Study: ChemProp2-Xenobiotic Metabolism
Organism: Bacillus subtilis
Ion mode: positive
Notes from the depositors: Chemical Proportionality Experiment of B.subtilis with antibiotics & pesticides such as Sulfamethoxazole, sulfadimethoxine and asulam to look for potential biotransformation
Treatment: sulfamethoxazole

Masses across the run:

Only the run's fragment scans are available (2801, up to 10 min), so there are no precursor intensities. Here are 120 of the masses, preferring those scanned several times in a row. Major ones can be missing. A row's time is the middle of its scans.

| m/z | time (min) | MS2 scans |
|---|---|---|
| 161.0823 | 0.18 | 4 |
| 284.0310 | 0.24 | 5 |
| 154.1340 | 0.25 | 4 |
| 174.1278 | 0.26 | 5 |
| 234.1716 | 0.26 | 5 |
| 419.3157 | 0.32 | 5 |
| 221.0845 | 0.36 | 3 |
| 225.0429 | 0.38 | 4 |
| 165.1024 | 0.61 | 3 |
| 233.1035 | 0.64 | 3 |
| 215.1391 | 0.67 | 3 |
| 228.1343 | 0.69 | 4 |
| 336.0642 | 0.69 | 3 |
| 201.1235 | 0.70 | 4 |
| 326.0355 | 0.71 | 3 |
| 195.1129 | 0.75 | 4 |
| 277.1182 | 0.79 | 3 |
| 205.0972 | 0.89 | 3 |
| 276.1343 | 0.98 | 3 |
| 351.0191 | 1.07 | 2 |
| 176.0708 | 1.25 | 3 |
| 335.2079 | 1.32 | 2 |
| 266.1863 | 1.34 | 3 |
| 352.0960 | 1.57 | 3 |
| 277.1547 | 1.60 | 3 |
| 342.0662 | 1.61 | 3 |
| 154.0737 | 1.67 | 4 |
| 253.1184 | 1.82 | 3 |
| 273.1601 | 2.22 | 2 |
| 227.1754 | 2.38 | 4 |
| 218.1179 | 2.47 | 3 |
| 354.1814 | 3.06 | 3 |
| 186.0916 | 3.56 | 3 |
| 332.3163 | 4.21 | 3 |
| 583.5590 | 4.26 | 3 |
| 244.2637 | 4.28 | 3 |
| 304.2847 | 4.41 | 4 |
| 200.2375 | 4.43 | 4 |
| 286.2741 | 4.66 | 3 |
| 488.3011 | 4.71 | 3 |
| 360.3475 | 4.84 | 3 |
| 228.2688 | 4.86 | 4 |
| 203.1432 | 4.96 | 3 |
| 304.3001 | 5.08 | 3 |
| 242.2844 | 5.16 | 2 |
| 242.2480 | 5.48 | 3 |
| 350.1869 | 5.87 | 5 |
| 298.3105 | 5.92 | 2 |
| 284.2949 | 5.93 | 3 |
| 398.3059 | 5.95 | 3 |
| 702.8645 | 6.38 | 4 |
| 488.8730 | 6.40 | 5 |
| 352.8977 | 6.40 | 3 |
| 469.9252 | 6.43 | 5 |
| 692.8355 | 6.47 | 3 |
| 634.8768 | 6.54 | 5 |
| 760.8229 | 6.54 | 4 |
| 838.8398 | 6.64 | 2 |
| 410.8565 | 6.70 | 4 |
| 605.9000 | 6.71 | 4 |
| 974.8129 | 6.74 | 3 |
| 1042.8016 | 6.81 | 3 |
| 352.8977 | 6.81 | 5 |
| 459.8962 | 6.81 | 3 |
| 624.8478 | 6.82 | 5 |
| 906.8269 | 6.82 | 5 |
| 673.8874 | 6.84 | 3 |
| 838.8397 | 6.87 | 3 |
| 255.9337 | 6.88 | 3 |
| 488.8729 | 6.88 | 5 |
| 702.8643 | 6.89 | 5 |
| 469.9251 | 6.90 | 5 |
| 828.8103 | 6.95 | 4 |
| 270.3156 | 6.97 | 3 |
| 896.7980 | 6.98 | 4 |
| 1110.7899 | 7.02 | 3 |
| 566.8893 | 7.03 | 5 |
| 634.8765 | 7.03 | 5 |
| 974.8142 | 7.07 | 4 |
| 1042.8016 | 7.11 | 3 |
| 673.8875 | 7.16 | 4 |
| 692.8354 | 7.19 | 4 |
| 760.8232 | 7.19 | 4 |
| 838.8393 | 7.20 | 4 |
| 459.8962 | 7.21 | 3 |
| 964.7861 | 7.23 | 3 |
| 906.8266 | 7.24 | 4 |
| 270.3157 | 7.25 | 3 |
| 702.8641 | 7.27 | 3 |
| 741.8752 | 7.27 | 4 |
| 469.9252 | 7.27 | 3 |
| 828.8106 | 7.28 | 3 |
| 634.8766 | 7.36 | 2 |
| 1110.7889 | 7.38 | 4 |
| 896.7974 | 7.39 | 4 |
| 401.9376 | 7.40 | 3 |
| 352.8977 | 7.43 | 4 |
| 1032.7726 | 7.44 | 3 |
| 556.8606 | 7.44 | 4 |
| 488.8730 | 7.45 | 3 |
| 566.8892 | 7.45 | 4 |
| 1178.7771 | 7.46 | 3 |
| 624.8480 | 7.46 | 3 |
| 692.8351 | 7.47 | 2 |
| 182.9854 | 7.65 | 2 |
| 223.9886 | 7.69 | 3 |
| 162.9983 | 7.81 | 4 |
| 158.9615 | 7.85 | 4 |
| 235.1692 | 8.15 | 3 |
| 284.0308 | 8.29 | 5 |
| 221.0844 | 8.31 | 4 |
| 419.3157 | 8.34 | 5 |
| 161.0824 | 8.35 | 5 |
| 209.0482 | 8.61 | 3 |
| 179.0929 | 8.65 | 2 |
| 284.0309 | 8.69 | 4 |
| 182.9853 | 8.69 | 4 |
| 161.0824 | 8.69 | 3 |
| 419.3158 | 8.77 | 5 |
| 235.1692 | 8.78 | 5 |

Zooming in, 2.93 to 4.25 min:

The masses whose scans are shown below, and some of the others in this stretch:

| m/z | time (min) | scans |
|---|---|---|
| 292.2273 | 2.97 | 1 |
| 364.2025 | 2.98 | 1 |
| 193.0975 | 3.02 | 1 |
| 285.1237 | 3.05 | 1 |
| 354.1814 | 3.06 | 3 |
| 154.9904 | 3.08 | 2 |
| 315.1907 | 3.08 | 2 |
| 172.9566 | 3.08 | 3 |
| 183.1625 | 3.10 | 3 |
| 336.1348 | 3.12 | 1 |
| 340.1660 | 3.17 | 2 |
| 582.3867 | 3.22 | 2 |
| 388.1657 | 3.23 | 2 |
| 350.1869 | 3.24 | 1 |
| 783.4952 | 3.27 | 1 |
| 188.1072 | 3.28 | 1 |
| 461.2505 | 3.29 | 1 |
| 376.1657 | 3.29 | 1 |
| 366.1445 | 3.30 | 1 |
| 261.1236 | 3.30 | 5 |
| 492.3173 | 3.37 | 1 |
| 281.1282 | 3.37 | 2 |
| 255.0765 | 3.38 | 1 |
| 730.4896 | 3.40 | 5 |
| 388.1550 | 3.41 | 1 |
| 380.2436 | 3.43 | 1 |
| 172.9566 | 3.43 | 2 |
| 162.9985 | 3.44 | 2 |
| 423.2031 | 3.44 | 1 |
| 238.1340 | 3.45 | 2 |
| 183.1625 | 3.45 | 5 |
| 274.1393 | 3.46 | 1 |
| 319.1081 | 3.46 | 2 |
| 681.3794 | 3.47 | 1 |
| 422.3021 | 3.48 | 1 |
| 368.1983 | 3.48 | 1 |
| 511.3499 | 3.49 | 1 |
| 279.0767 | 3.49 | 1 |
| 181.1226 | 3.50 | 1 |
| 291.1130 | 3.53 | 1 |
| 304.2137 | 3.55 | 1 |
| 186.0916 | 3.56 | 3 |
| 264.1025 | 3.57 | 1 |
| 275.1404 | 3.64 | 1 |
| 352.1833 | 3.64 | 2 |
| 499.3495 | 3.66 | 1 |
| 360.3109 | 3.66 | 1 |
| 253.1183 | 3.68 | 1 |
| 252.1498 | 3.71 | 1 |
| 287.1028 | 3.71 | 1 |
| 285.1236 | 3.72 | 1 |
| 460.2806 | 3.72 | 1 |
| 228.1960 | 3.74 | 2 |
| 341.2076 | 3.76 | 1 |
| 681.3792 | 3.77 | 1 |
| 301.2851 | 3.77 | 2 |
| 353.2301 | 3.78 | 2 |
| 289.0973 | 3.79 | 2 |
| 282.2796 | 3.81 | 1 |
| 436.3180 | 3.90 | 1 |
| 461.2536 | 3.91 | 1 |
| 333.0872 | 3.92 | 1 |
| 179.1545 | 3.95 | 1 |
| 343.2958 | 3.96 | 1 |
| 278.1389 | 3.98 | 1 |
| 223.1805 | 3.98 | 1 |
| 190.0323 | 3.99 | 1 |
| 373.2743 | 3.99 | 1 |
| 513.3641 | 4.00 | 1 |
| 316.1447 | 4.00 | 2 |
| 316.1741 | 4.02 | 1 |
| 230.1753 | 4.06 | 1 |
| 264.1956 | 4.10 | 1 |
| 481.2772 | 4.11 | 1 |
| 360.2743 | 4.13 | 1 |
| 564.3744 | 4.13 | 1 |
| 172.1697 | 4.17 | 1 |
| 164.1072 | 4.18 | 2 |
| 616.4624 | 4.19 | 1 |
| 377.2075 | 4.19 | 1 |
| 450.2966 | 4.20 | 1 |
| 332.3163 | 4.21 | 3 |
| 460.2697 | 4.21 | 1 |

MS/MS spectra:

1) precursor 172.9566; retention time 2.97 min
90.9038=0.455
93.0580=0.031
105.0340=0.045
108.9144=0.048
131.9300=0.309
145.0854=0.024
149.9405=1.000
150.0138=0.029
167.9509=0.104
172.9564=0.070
Reads as inorganic or metal-containing ion.

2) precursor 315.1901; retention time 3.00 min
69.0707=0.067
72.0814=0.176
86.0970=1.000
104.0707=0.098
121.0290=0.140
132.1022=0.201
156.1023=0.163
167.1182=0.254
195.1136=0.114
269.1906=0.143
Ion formula probably C18H24N3O2+. The selected precursor is its M+1 isotope peak.

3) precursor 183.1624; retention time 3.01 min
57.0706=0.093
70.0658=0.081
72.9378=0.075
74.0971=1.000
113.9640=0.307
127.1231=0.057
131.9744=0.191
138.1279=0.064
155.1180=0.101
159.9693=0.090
Low-mass fragments fit 138.1279 C9H16N+, 127.1231 C7H15N2+.

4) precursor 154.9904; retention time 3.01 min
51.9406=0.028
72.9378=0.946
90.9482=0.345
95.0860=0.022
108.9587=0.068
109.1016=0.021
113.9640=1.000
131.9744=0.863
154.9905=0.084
Reads as inorganic or metal-containing ion.

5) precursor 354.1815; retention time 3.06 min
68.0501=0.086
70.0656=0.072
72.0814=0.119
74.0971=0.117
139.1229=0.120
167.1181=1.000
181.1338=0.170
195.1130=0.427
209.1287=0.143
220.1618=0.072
Ion formula probably C20H24N3O3+.
Peak formulas, by exact mass: 68.0501 C4H6N+; 70.0656 C4H8N+; 72.0814 C4H10N+; 74.0971 C4H12N+; 139.1229 C8H15N2+; 167.1181 C9H15N2O+; 181.1338 C10H17N2O+; 195.1130 C10H15N2O2+; 209.1287 C11H17N2O2+

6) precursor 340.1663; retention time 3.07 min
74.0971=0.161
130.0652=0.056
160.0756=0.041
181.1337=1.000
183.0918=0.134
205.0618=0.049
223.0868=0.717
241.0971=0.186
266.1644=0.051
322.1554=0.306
Ion formula probably C19H22N3O3+. A better scan would help confirm this.
Peak formulas, by exact mass: 74.0971 C4H12N+; 130.0652 C9H8N+; 160.0756 C10H10NO+; 181.1337 C10H17N2O+; 183.0918 C12H11N2+; 205.0618 C10H9N2O3+; 223.0868 C14H11N2O+; 241.0971 C14H13N2O2+; 322.1554 C19H20N3O2+

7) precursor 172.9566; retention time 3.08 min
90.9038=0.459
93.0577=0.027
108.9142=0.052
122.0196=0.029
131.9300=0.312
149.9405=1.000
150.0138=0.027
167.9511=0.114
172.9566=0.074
Reads as inorganic or metal-containing ion.

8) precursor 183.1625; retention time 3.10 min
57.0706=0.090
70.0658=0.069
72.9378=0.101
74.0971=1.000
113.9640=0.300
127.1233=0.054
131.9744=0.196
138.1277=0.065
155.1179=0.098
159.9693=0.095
Low-mass fragments fit 138.1277 C9H16N+, 127.1233 C7H15N2+, 74.0971 C4H12N+.

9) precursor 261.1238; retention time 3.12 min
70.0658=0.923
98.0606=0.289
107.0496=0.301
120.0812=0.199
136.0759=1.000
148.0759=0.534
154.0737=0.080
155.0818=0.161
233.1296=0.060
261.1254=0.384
Likely cyclo(tyrosyl-prolyl), O=C1NC(Cc2ccc(O)cc2)C(=O)N2CCCC12 or a close isomer (C14H16N2O3, [M+H]+). Class: Carboxylic acids and derivatives.
Peak formulas, by exact mass: 70.0658 C4H8N+; 98.0606 C5H8NO+; 107.0496 C7H7O+; 120.0812 C8H10N+; 136.0759 C8H10NO+; 148.0759 C9H10NO+; 155.0818 C7H11N2O2+; 233.1296 C13H17N2O2+; 261.1254 precursor

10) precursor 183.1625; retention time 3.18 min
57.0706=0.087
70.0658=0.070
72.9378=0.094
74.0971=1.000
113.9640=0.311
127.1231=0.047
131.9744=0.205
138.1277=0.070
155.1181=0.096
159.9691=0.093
Low-mass fragments fit 138.1277 C9H16N+.

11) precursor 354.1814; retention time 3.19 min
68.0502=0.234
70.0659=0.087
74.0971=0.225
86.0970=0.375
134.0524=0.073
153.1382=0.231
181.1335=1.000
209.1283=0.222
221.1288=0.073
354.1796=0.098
C20H24N3O3+; most likely C20H23N3O3 as [M+H]+. No structure assigned.
Peak formulas, by exact mass: 68.0502 C4H6N+; 70.0659 C4H8N+; 74.0971 C4H12N+; 86.0970 C5H12N+; 153.1382 C9H17N2+; 181.1335 C10H17N2O+; 209.1283 C11H17N2O2+; 221.1288 C12H17N2O2+; 354.1796 precursor

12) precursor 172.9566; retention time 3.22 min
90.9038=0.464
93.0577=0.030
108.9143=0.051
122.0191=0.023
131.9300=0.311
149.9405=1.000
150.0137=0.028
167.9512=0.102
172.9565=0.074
Reads as inorganic or metal-containing ion.

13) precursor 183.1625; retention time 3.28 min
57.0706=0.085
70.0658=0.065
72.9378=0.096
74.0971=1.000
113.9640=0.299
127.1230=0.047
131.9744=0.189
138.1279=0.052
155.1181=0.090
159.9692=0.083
Low-mass fragments fit 138.1279 C9H16N+.

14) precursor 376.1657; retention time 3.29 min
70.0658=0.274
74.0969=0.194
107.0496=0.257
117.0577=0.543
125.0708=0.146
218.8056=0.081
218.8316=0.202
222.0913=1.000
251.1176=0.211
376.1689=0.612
Low-mass fragments fit 125.0708 C6H9N2O+, 107.0496 C7H7O+, 74.0969 C4H12N+.

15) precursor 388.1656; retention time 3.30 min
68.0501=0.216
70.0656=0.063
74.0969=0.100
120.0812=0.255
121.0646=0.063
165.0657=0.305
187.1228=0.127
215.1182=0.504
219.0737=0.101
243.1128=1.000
C23H22N3O3+; most likely C23H21N3O3 as [M+H]+. No structure assigned.
Peak formulas, by exact mass: 68.0501 C4H6N+; 70.0656 C4H8N+; 74.0969 C4H12N+; 120.0812 C8H10N+; 121.0646 C8H9O+; 165.0657 C8H9N2O2+; 187.1228 C12H15N2+; 215.1182 C13H15N2O+; 243.1128 C14H15N2O2+

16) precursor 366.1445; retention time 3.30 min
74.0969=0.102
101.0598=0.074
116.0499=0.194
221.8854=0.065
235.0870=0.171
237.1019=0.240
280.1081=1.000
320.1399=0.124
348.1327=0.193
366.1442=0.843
C20H20N3O4+; most likely C20H19N3O4 as [M+H]+. No structure assigned.
Peak formulas, by exact mass: 74.0969 C4H12N+; 101.0598 C5H9O2+; 116.0499 C8H6N+; 235.0870 C15H11N2O+; 237.1019 C15H13N2O+; 280.1081 C16H14N3O2+; 320.1399 C19H18N3O2+; 366.1442 precursor

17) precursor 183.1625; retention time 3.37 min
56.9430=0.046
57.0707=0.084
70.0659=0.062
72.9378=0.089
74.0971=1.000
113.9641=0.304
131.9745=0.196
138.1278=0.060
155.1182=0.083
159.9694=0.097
Low-mass fragments fit 138.1278 C9H16N+.

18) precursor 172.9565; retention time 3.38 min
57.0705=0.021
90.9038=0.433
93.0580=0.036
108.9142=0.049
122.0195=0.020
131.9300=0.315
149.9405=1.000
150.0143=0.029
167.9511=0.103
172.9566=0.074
Reads as inorganic or metal-containing ion.

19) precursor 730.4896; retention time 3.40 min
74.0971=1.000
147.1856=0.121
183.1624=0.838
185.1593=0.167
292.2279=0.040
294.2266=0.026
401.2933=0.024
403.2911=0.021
Ranked ion formulas (unconfirmed): C42H68NO9+, score 0.54. Top candidate: [M+H]+ of C42H67NO9. If C42H68NO9+: fragments: 292.2279 C18H30NO2+, 74.0971 C4H12N+.

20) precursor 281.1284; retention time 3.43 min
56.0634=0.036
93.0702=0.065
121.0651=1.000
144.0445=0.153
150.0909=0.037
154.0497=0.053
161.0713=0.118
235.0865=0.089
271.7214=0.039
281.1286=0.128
C17H17N2O2+; most likely C17H16N2O2 as [M+H]+. No structure assigned.
Ranked candidates for C17H16N2O2 [M+H]+: O=C(NC1CCCc2occc21)c1cc2ccccc2[nH]1 24%; O=C(NC1CCCc2occc21)c1c[nH]c2ccccc12 11%; O=C(NC1CCCc2occc21)c1cccc2cc[nH]c12 6%; O=C(NC1CCCc2occc21)c1cccc2[nH]ccc12 4%; O=C(NC1CCCc2occc21)c1ccc2[nH]ccc2c1 3%; other 52%
Peak formulas, by exact mass: 93.0702 C7H9+; 121.0651 C8H9O+; 144.0445 C9H6NO+; 161.0713 C9H9N2O+; 235.0865 C15H11N2O+; 281.1286 precursor

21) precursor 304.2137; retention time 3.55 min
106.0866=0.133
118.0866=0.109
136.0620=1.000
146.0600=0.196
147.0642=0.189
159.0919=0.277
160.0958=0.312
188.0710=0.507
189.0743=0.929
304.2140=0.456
Low-mass fragments fit 159.0919 C10H11N2+, 136.0620 C5H6N5+, 118.0866 C5H12NO2+, 106.0866 C4H12NO2+. Commonly read as 159.0919 (tryptophan immonium), 136.0620 (protonated adenine), though other structures fit.

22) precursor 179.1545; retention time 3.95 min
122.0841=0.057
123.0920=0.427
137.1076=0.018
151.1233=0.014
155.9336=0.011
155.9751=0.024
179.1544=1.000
C11H19N2+; most likely C11H18N2 as [M+H]+. No structure assigned. Class: Diazines.
Ranked candidates for C11H18N2 [M+H]+: Cc1cnc(C)c(CCC(C)C)n1 10%; 2,5-Dimethyl-3-(2-methylbutyl)pyrazine, CCC(C)Cc1nc(C)cnc1C 5%; other 85%
Peak formulas, by exact mass: 122.0841 C7H10N2+•; 123.0920 C7H11N2+; 137.1076 C8H13N2+; 179.1544 precursor

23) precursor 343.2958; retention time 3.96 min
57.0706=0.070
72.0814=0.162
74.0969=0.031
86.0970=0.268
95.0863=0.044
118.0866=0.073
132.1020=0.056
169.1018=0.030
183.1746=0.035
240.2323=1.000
Formula C19H38N2O3, ion [M+H]+. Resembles Lauramidopropyl betaine (CCCCCCCCCCCC(=O)NCCC[N+](C)(C)CC(=O)[O-]) but not peak for peak; possibly an isomer. Chain isomers are possible. Class: Carboxylic acids and derivatives.
Peak formulas, by exact mass: 57.0706 C4H9+; 95.0863 C7H11+; 183.1746 C12H23O+; 240.2323 C15H30NO+

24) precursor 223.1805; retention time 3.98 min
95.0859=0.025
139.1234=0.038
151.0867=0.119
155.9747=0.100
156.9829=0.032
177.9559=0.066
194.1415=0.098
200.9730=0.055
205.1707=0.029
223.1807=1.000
C13H23N2O+; most likely C13H22N2O as [M+H]+. No structure assigned.
Ranked candidates for C13H22N2O [M+H]+: CCC(C)c1ncc(CC(C)C)nc1OC 18%; 2,5-di(butan-2-yl)-3-methoxypyrazine, CCC(C)c1cnc(C(C)CC)c(OC)n1 4%; other 78%
Peak formulas, by exact mass: 95.0859 C7H11+; 139.1234 C8H15N2+; 151.0867 C8H11N2O+; 194.1415 C11H18N2O+•; 205.1707 C13H21N2+; 223.1807 precursor

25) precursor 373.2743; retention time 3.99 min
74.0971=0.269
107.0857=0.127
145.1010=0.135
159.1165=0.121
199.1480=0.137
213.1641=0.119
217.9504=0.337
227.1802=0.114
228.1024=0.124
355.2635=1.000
cholic acid, CC(CCC(=O)O)C1CCC2C3C(O)CC4CC(O)CCC4(C)C3CC(O)C12C or a close isomer (C24H40O5, [M+H-2H2O]+). Class: Steroids and steroid derivatives.
Ranked candidates for C24H40O5 [M+H-2H2O]+: cholic acid, CC(CCC(=O)O)C1CCC2C3C(O)CC4CC(O)CCC4(C)C3CC(O)C12C 46%; Cygnocholic acid, CC(CCC(=O)O)C1CC(O)C2C3C(O)CC4CC(O)CCC4(C)C3CCC12C 5%; CC(CCC(=O)O)C1CC2C3C(O)CC4CC(O)CCC4(C)C3CC(O)C2(C)C1 5%; 3alpha,12alpha,15alpha-Trihydroxy-5beta-cholan-24-oic Acid, CC(CCC(=O)O)C1CC(O)C2C3CCC4CC(O)CCC4(C)C3CC(O)C12C 5%; CC(C(=O)O)C(C)C1CCC2C3C(O)CC4CC(O)CCC4(C)C3CC(O)C12C 4%; other 35%
Peak formulas, by exact mass: 107.0857 C8H11+; 145.1010 C11H13+; 159.1165 C12H15+; 199.1480 C15H19+; 213.1641 C16H21+; 227.1802 C17H23+; 355.2635 C24H35O2+

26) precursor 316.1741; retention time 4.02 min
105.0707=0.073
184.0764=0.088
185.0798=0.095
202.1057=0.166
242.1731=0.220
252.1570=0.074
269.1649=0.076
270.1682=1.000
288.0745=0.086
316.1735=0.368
Ion formula probably C18H23N2O3+. The selected precursor is its M+1 isotope peak.

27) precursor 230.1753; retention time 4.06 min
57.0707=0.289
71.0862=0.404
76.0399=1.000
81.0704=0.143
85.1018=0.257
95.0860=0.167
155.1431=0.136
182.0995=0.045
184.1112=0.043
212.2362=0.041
Neutral formula C12H23NO3 ([M+H]+); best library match Gly-C10:0, SMILES C(NC(=O)CCCCCCCCC)C(=O)O. Class: Organic acids and derivatives / Carboxylic acids and derivatives.
Peak formulas, by exact mass: 57.0707 C4H9+ from *CCCC; 71.0862 C5H11+ from *CCCCC; 76.0399 C2H6NO2+; 81.0704 C6H9+; 85.1018 C6H13+ from *CCCCCC; 95.0860 C7H11+; 155.1431 C10H19O+ from *C(=O)CCCCCCCCC

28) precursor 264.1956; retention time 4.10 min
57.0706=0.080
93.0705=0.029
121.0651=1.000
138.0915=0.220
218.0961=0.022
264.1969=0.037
[M+H]+ of C16H25NO2; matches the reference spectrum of CCCCCCCC(=O)NCCc1ccc(O)cc1.
Peak formulas, by exact mass: 57.0706 C4H9+ from *CCCC; 93.0705 C7H9+; 121.0651 C8H9O+; 138.0915 C8H12NO+; 264.1969 precursor

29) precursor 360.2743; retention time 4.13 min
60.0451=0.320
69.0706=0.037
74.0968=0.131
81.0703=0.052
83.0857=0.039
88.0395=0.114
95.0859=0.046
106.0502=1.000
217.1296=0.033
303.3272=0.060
C19H38NO5+; most likely C19H37NO5 as [M+H]+. No structure assigned. Class: Carboxylic acids and derivatives.
Peak formulas, by exact mass: 60.0451 C2H6NO+; 74.0968 C4H12N+; 81.0703 C6H9+; 88.0395 C3H6NO2+; 95.0859 C7H11+; 106.0502 C3H8NO3+

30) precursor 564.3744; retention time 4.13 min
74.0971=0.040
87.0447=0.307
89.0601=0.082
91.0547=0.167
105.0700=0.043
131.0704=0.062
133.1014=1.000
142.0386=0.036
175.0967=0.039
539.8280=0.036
Ranked ion formulas (unconfirmed): C28H54NO10+, score 0.78. If C28H54NO10+: fragments: 133.1014 C10H13+, 131.0704 C6H11O3+, 105.0700 C8H9+, 91.0547 C7H7+, 89.0601 C4H9O2+, 87.0447 C4H7O2+.

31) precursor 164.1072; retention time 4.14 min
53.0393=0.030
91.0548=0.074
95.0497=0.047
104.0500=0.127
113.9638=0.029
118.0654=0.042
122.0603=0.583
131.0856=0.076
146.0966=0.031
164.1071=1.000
C10H14NO+; most likely C10H13NO as [M+H]+. No structure assigned.
Peak formulas, by exact mass: 53.0393 C4H5+; 91.0548 C7H7+; 95.0497 C6H7O+; 104.0500 C7H6N+; 118.0654 C8H8N+; 122.0603 C7H8NO+; 146.0966 C10H12N+; 164.1071 precursor

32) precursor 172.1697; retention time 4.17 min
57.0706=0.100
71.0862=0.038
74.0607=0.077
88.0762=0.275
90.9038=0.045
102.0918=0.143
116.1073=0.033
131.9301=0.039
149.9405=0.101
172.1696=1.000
C10H22NO+; most likely C10H21NO as [M+H]+. No structure assigned.
Ranked candidates for C10H21NO [M+H]+: Decanamide, CCCCCCCCCC(N)=O 49%; other 51%
Peak formulas, by exact mass: 57.0706 C4H9+; 71.0862 C5H11+; 74.0607 C3H8NO+; 88.0762 C4H10NO+; 102.0918 C5H12NO+; 116.1073 C6H14NO+; 172.1696 precursor

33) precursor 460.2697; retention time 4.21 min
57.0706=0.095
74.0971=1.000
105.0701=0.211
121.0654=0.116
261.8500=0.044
Low-mass fragments fit 121.0654 C8H9O+, 105.0701 C8H9+.

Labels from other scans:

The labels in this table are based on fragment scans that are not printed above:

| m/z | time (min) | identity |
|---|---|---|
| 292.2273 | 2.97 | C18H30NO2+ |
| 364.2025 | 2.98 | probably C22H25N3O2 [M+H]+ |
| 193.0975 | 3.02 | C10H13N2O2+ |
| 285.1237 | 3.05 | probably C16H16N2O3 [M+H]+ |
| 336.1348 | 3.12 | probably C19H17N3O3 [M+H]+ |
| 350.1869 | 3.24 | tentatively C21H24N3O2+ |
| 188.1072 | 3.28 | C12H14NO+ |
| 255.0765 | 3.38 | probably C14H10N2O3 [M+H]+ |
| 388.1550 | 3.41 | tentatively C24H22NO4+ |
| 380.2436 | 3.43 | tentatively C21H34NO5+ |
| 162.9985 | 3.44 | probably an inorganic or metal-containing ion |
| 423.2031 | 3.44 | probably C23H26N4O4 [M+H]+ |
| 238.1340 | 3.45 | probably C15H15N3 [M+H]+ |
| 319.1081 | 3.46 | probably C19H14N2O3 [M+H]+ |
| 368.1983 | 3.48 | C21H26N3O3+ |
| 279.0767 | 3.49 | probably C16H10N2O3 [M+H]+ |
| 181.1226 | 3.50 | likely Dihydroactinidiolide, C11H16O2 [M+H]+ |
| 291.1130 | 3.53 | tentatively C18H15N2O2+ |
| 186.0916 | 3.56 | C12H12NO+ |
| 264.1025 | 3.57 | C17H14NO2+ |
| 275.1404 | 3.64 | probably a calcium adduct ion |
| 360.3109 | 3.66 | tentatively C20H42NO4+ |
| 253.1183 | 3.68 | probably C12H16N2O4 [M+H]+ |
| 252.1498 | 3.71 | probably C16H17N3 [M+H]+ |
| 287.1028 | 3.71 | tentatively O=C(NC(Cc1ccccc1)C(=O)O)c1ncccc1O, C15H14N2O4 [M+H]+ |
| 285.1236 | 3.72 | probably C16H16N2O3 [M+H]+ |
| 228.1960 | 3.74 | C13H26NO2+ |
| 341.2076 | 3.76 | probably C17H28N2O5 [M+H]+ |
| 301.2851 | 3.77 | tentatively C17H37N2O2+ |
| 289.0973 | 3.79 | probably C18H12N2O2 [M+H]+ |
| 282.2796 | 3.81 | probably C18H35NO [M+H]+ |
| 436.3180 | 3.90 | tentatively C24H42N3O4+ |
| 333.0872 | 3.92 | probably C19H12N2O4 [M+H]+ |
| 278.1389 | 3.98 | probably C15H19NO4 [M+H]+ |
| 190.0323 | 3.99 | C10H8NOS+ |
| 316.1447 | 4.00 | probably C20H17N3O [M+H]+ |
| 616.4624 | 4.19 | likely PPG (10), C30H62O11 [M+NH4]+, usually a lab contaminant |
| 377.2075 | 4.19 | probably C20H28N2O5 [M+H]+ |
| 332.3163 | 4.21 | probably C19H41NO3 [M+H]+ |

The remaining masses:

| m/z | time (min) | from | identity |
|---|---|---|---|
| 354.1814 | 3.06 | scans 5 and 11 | probably C20H23N3O3 [M+H]+ |
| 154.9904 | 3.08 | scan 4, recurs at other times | probably an inorganic or metal-containing ion (perhaps background, or a peak's tail) |
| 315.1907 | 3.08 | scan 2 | perhaps an isotope peak of C18H24N3O2+ |
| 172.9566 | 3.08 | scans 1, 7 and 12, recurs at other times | probably an inorganic or metal-containing ion (perhaps background, or a peak's tail) |
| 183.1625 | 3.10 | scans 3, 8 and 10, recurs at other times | unknown (perhaps background, or a peak's tail) |
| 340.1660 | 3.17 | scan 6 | tentatively C19H22N3O3+ |
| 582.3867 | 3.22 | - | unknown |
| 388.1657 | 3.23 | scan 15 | probably C23H21N3O3 [M+H]+ |
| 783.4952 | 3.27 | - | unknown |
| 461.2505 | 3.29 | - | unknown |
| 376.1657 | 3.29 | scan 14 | unknown |
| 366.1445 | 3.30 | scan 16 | probably C20H19N3O4 [M+H]+ |
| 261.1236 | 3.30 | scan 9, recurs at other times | likely cyclo(tyrosyl-prolyl) or an isomer, C14H16N2O3 [M+H]+ (perhaps background, or a peak's tail) |
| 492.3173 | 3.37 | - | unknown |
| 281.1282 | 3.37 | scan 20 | probably C17H16N2O2 [M+H]+ |
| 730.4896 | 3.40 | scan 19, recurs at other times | unknown (perhaps background, or a peak's tail) |
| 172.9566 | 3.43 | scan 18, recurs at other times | probably an inorganic or metal-containing ion (perhaps background, or a peak's tail) |
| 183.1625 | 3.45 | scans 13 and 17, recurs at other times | unknown (perhaps background, or a peak's tail) |
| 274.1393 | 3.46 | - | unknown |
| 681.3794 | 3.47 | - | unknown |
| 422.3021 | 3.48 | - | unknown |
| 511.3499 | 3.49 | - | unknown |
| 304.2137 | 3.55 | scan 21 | unknown |
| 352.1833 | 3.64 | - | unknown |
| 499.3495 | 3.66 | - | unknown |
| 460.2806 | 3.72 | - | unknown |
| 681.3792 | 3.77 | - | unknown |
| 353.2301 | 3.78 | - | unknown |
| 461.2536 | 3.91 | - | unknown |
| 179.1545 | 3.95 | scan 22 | probably C11H18N2 [M+H]+ |
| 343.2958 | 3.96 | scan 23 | tentatively Lauramidopropyl betaine or an isomer, C19H38N2O3 [M+H]+, usually a lab contaminant |
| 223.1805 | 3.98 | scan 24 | probably C13H22N2O [M+H]+ |
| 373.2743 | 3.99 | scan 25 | cholic acid or an isomer, C24H40O5 [M+H-2H2O]+ |
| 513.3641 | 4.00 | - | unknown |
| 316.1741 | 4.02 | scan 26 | perhaps an isotope peak of C18H23N2O3+ |
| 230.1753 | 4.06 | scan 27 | putatively Gly-C10:0, C12H23NO3 [M+H]+ |
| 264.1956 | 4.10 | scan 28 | putatively CCCCCCCC(=O)NCCc1ccc(O)cc1, C16H25NO2 [M+H]+ |
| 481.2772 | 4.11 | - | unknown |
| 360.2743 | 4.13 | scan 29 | probably C19H37NO5 [M+H]+ |
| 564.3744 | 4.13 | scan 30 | unknown |
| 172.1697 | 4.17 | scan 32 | probably C10H21NO [M+H]+ |
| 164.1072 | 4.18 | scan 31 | probably C10H13NO [M+H]+ |
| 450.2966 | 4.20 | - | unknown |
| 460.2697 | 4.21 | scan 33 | unknown |